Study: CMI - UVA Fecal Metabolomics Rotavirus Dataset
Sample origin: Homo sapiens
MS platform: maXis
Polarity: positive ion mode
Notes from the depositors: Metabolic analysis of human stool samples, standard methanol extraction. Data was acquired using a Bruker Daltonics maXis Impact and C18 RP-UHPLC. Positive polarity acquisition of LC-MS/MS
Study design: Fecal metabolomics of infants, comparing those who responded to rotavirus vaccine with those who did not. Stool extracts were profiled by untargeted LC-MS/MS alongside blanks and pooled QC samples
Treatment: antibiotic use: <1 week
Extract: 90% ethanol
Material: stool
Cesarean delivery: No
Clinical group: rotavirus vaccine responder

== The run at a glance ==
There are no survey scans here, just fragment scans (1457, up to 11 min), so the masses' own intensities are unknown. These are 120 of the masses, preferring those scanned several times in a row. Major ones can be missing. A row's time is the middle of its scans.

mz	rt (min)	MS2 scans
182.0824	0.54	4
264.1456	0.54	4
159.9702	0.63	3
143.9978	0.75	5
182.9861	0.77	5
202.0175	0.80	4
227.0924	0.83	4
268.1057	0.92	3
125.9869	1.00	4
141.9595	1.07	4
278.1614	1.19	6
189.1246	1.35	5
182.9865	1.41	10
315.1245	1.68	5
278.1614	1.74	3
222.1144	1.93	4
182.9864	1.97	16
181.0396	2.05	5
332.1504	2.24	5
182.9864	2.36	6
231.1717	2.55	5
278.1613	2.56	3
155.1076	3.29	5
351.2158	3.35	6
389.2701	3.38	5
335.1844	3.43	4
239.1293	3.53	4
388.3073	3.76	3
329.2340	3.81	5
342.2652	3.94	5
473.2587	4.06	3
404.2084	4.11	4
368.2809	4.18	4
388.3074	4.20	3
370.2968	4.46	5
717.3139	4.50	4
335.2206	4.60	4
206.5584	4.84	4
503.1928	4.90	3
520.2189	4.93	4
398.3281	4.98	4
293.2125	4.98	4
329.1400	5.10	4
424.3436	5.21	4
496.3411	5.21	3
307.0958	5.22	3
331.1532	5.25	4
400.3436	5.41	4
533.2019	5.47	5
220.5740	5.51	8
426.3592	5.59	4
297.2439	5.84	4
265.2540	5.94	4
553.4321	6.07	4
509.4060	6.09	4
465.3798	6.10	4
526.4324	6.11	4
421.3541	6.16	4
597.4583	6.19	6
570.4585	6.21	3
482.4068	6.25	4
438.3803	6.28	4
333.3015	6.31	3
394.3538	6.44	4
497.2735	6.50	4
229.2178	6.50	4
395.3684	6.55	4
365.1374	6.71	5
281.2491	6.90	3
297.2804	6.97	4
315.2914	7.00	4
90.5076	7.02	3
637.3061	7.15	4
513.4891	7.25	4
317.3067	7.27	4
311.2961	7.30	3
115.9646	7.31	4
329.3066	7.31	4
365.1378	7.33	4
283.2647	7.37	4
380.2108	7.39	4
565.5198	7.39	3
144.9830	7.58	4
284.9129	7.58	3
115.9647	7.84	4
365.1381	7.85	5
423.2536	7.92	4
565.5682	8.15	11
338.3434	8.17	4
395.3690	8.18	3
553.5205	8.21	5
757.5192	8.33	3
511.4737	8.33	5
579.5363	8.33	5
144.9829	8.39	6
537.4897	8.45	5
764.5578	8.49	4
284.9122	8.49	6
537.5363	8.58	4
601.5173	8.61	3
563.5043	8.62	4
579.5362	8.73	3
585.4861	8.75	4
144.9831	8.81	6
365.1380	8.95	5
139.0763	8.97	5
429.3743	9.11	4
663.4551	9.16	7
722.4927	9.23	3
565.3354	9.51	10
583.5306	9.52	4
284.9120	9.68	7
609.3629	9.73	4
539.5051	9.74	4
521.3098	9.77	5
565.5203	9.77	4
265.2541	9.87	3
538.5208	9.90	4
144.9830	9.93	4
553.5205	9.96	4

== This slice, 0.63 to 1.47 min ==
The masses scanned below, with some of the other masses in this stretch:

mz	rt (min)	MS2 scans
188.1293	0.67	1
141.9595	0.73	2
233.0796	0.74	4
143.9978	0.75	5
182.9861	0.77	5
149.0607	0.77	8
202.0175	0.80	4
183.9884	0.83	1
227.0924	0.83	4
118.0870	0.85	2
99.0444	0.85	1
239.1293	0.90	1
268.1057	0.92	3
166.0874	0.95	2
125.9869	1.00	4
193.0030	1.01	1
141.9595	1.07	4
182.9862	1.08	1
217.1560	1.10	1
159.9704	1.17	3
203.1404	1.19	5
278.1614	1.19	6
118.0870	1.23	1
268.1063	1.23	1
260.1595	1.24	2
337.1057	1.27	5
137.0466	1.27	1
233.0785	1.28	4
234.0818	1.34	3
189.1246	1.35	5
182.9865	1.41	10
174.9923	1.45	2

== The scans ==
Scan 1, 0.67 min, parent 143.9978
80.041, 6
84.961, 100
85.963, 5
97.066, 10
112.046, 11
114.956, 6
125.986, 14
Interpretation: Likely inorganic or metal-containing ion.

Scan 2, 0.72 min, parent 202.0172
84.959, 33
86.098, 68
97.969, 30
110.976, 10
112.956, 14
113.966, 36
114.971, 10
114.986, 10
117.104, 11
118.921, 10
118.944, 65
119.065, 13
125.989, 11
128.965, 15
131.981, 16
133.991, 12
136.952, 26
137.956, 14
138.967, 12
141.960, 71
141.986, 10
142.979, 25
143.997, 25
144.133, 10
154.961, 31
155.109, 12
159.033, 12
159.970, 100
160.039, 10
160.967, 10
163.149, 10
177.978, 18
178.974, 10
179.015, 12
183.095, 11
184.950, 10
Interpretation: Mass differences fit C3H6 to 159.970.

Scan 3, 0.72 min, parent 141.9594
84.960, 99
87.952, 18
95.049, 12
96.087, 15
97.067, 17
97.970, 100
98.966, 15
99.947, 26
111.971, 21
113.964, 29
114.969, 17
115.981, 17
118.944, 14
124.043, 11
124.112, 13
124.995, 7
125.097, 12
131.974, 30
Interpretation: Likely inorganic or metal-containing ion.

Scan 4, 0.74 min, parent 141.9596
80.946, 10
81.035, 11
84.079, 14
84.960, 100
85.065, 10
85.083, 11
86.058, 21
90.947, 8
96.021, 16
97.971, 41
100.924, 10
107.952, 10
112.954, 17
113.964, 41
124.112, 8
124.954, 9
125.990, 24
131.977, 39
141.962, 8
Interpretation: Likely inorganic or metal-containing ion.

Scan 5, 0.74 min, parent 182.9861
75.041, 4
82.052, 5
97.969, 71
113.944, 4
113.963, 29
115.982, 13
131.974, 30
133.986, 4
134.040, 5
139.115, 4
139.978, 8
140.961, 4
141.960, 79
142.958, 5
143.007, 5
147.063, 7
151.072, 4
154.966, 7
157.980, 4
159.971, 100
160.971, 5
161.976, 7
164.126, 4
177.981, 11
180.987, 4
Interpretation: Likely inorganic or metal-containing ion.

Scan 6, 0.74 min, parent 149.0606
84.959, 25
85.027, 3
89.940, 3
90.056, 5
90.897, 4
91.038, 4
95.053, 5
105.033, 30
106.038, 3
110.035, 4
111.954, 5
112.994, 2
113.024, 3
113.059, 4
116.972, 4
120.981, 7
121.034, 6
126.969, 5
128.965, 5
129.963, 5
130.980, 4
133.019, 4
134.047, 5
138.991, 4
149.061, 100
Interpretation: Ion formula C9H9O2+; adduct and structure open.

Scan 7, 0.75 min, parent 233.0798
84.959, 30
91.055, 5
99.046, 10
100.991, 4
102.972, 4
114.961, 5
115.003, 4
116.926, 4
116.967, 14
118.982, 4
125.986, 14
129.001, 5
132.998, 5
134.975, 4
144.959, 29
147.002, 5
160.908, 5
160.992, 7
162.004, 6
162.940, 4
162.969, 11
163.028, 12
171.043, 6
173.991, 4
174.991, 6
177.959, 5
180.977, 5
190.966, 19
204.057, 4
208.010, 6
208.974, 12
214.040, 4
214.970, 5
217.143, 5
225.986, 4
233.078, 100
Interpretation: Ion formula C11H14NaO4+; adduct and structure open. Another ion of the same compound would help confirm this. Much of the strong signal is not assigned to this ion.

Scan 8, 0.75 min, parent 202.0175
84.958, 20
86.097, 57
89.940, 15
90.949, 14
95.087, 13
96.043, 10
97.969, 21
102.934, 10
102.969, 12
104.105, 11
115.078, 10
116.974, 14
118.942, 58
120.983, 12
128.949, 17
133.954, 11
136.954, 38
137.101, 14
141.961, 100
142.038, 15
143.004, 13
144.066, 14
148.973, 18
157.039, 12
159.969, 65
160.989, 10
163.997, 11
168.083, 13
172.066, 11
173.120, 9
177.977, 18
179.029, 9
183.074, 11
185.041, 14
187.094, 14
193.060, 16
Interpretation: Mass differences fit C5H8 to 133.954.

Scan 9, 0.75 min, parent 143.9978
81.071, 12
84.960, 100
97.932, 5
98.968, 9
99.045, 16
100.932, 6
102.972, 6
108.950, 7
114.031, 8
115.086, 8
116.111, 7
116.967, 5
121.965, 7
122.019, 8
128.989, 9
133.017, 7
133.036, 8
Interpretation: Likely inorganic or metal-containing ion. A better scan would help confirm this.

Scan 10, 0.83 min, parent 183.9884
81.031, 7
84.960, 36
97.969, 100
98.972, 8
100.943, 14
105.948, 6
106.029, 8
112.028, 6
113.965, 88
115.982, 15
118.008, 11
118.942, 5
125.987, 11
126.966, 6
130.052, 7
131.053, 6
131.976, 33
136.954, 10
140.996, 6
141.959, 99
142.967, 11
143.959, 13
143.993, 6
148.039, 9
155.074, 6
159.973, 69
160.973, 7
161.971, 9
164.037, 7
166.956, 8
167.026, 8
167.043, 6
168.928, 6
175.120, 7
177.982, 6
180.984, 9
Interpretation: Likely inorganic or metal-containing ion.

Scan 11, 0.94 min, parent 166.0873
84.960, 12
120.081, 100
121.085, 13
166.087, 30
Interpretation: Ion formula C9H12NO2+; adduct and structure open.
Candidates, with the chance of each: Cinnamic acid, O=C(O)C=Cc1ccccc1 as [M+NH4]+: 0.26; Phenylalanine, NC(Cc1ccccc1)C(=O)O as [M+H]+: 0.04; something else: 0.70
Assigned peaks: 120.081: C8H10N+ (CH2O2 lost); 166.087: C9H12NO2+ precursor

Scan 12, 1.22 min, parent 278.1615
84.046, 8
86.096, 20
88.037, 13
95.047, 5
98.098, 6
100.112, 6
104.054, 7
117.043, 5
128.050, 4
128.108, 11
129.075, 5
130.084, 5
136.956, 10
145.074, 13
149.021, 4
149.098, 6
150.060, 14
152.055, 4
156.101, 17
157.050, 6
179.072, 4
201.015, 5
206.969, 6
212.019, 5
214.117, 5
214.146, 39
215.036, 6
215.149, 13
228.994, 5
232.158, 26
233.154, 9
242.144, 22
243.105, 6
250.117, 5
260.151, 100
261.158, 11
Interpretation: Ion C12H24NO6+, likely [M+H]+ of C12H23NO6; structure open.
Assigned peaks: 84.046: C4H6NO+ (C8H18O5 lost); 86.096: C5H12N+ (C7H12O6 lost); 98.098: C6H12N+ (C6H12O6 lost); 100.112: C6H14N+ (C6H10O6 lost); 128.050: C9H6N+; 128.108: C7H14NO+ (C5H10O5 lost); 149.098: C10H13O+; 179.072: C10H11O3+; 214.146: C11H20NO3+ (CH2O2 + H2O lost); 260.151: C12H22NO5+ (H2O lost)

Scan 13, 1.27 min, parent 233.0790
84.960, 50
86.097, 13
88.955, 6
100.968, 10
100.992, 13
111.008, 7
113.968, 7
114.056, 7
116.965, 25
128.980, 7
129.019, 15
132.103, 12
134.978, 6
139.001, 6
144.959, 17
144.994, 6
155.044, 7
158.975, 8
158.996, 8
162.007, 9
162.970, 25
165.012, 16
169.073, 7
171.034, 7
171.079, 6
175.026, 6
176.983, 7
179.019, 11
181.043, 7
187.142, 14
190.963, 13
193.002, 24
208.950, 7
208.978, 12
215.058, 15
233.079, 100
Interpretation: By mass alone: 114.056 C5H8NO2+, 111.008 C5H3O3+, 86.097 C5H12N+. Often a marker: 86.097 (leucine or isoleucine immonium); isomers are possible.

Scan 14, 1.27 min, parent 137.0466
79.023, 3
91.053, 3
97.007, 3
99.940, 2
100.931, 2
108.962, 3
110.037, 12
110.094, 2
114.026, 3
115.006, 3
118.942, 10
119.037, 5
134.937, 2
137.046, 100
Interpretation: Ion formula C5H5N4O+; adduct and structure open.

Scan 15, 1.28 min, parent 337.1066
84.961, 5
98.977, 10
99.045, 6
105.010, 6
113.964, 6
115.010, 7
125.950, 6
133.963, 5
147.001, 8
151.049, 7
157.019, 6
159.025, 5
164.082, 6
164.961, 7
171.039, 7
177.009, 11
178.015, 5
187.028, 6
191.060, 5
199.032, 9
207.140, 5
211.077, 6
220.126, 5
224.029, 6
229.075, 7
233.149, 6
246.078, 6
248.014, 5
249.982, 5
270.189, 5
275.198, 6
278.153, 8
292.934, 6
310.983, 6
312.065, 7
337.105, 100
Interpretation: Ion formula C18H18NaO5+; adduct and structure open. Another ion of the same compound would help confirm this.

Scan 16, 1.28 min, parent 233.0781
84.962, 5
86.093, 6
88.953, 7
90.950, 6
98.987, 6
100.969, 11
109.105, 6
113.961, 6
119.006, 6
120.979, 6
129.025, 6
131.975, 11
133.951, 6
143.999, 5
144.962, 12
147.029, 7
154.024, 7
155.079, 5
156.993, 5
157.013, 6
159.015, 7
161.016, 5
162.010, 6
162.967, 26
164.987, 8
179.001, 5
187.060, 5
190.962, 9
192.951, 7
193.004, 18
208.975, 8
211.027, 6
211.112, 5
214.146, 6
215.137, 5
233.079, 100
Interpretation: Best ion formula, uncertain: C11H14NaO4+. Another ion of the same compound would help confirm this.

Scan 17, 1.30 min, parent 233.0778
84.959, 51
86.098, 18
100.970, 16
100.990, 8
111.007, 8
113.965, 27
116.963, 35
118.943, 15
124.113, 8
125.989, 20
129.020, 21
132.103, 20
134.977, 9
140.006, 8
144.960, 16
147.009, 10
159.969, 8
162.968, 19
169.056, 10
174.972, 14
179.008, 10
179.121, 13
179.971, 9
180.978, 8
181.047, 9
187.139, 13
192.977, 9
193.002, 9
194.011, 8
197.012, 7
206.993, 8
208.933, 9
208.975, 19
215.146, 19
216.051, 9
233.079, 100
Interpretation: Mass differences fit NH3 to 216.051. By mass alone: 129.020 C5H5O4+.

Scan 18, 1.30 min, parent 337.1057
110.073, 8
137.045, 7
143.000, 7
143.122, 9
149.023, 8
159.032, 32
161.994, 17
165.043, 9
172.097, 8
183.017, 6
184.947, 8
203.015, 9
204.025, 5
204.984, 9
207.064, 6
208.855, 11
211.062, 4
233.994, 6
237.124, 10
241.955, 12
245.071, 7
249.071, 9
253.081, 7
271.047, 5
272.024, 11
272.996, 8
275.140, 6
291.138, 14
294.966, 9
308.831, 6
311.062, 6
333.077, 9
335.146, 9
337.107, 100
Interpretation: Best ion formula, uncertain: C18H18NaO5+. Another ion of the same compound would help confirm this.

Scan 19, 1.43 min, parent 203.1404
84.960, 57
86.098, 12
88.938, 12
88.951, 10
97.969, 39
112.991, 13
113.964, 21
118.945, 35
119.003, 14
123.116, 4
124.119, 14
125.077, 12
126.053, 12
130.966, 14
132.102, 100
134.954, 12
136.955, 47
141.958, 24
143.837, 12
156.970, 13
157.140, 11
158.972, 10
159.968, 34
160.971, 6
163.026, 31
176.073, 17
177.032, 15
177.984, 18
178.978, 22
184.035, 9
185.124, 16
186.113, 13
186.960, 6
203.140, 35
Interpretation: Best ion formula, uncertain: C9H19N2O3+. Much of the strong signal is not assigned to this ion.

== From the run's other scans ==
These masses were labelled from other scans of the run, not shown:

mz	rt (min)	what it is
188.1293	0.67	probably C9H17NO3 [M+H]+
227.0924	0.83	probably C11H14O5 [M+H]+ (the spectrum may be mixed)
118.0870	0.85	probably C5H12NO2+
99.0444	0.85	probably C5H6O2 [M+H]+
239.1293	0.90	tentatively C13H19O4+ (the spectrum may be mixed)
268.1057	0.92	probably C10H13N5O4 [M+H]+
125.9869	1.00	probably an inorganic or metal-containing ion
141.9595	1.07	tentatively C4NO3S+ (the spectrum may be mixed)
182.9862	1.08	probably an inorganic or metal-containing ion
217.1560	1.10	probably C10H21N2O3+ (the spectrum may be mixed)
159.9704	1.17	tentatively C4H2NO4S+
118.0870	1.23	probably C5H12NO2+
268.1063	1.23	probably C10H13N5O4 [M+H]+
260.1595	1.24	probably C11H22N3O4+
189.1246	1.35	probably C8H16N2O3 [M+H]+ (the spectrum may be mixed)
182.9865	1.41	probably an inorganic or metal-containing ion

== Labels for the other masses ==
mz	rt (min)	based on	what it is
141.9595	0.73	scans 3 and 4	probably an inorganic or metal-containing ion
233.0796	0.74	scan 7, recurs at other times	probably C11H14NaO4+ (the spectrum may be mixed) (perhaps background, or a peak's tail)
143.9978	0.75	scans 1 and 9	probably an inorganic or metal-containing ion
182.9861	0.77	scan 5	probably an inorganic or metal-containing ion
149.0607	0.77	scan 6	probably C9H9O2+
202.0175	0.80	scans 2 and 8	unknown
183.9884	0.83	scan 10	probably an inorganic or metal-containing ion
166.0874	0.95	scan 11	C9H12NO2+
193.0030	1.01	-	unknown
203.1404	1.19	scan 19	tentatively C9H19N2O3+ (the spectrum may be mixed)
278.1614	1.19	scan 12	probably C12H23NO6 [M+H]+
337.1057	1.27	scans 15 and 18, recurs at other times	probably C18H18NaO5+ (perhaps background, or a peak's tail)
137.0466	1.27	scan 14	probably C5H5N4O+
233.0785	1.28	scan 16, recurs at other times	tentatively C11H14NaO4+ (perhaps background, or a peak's tail)
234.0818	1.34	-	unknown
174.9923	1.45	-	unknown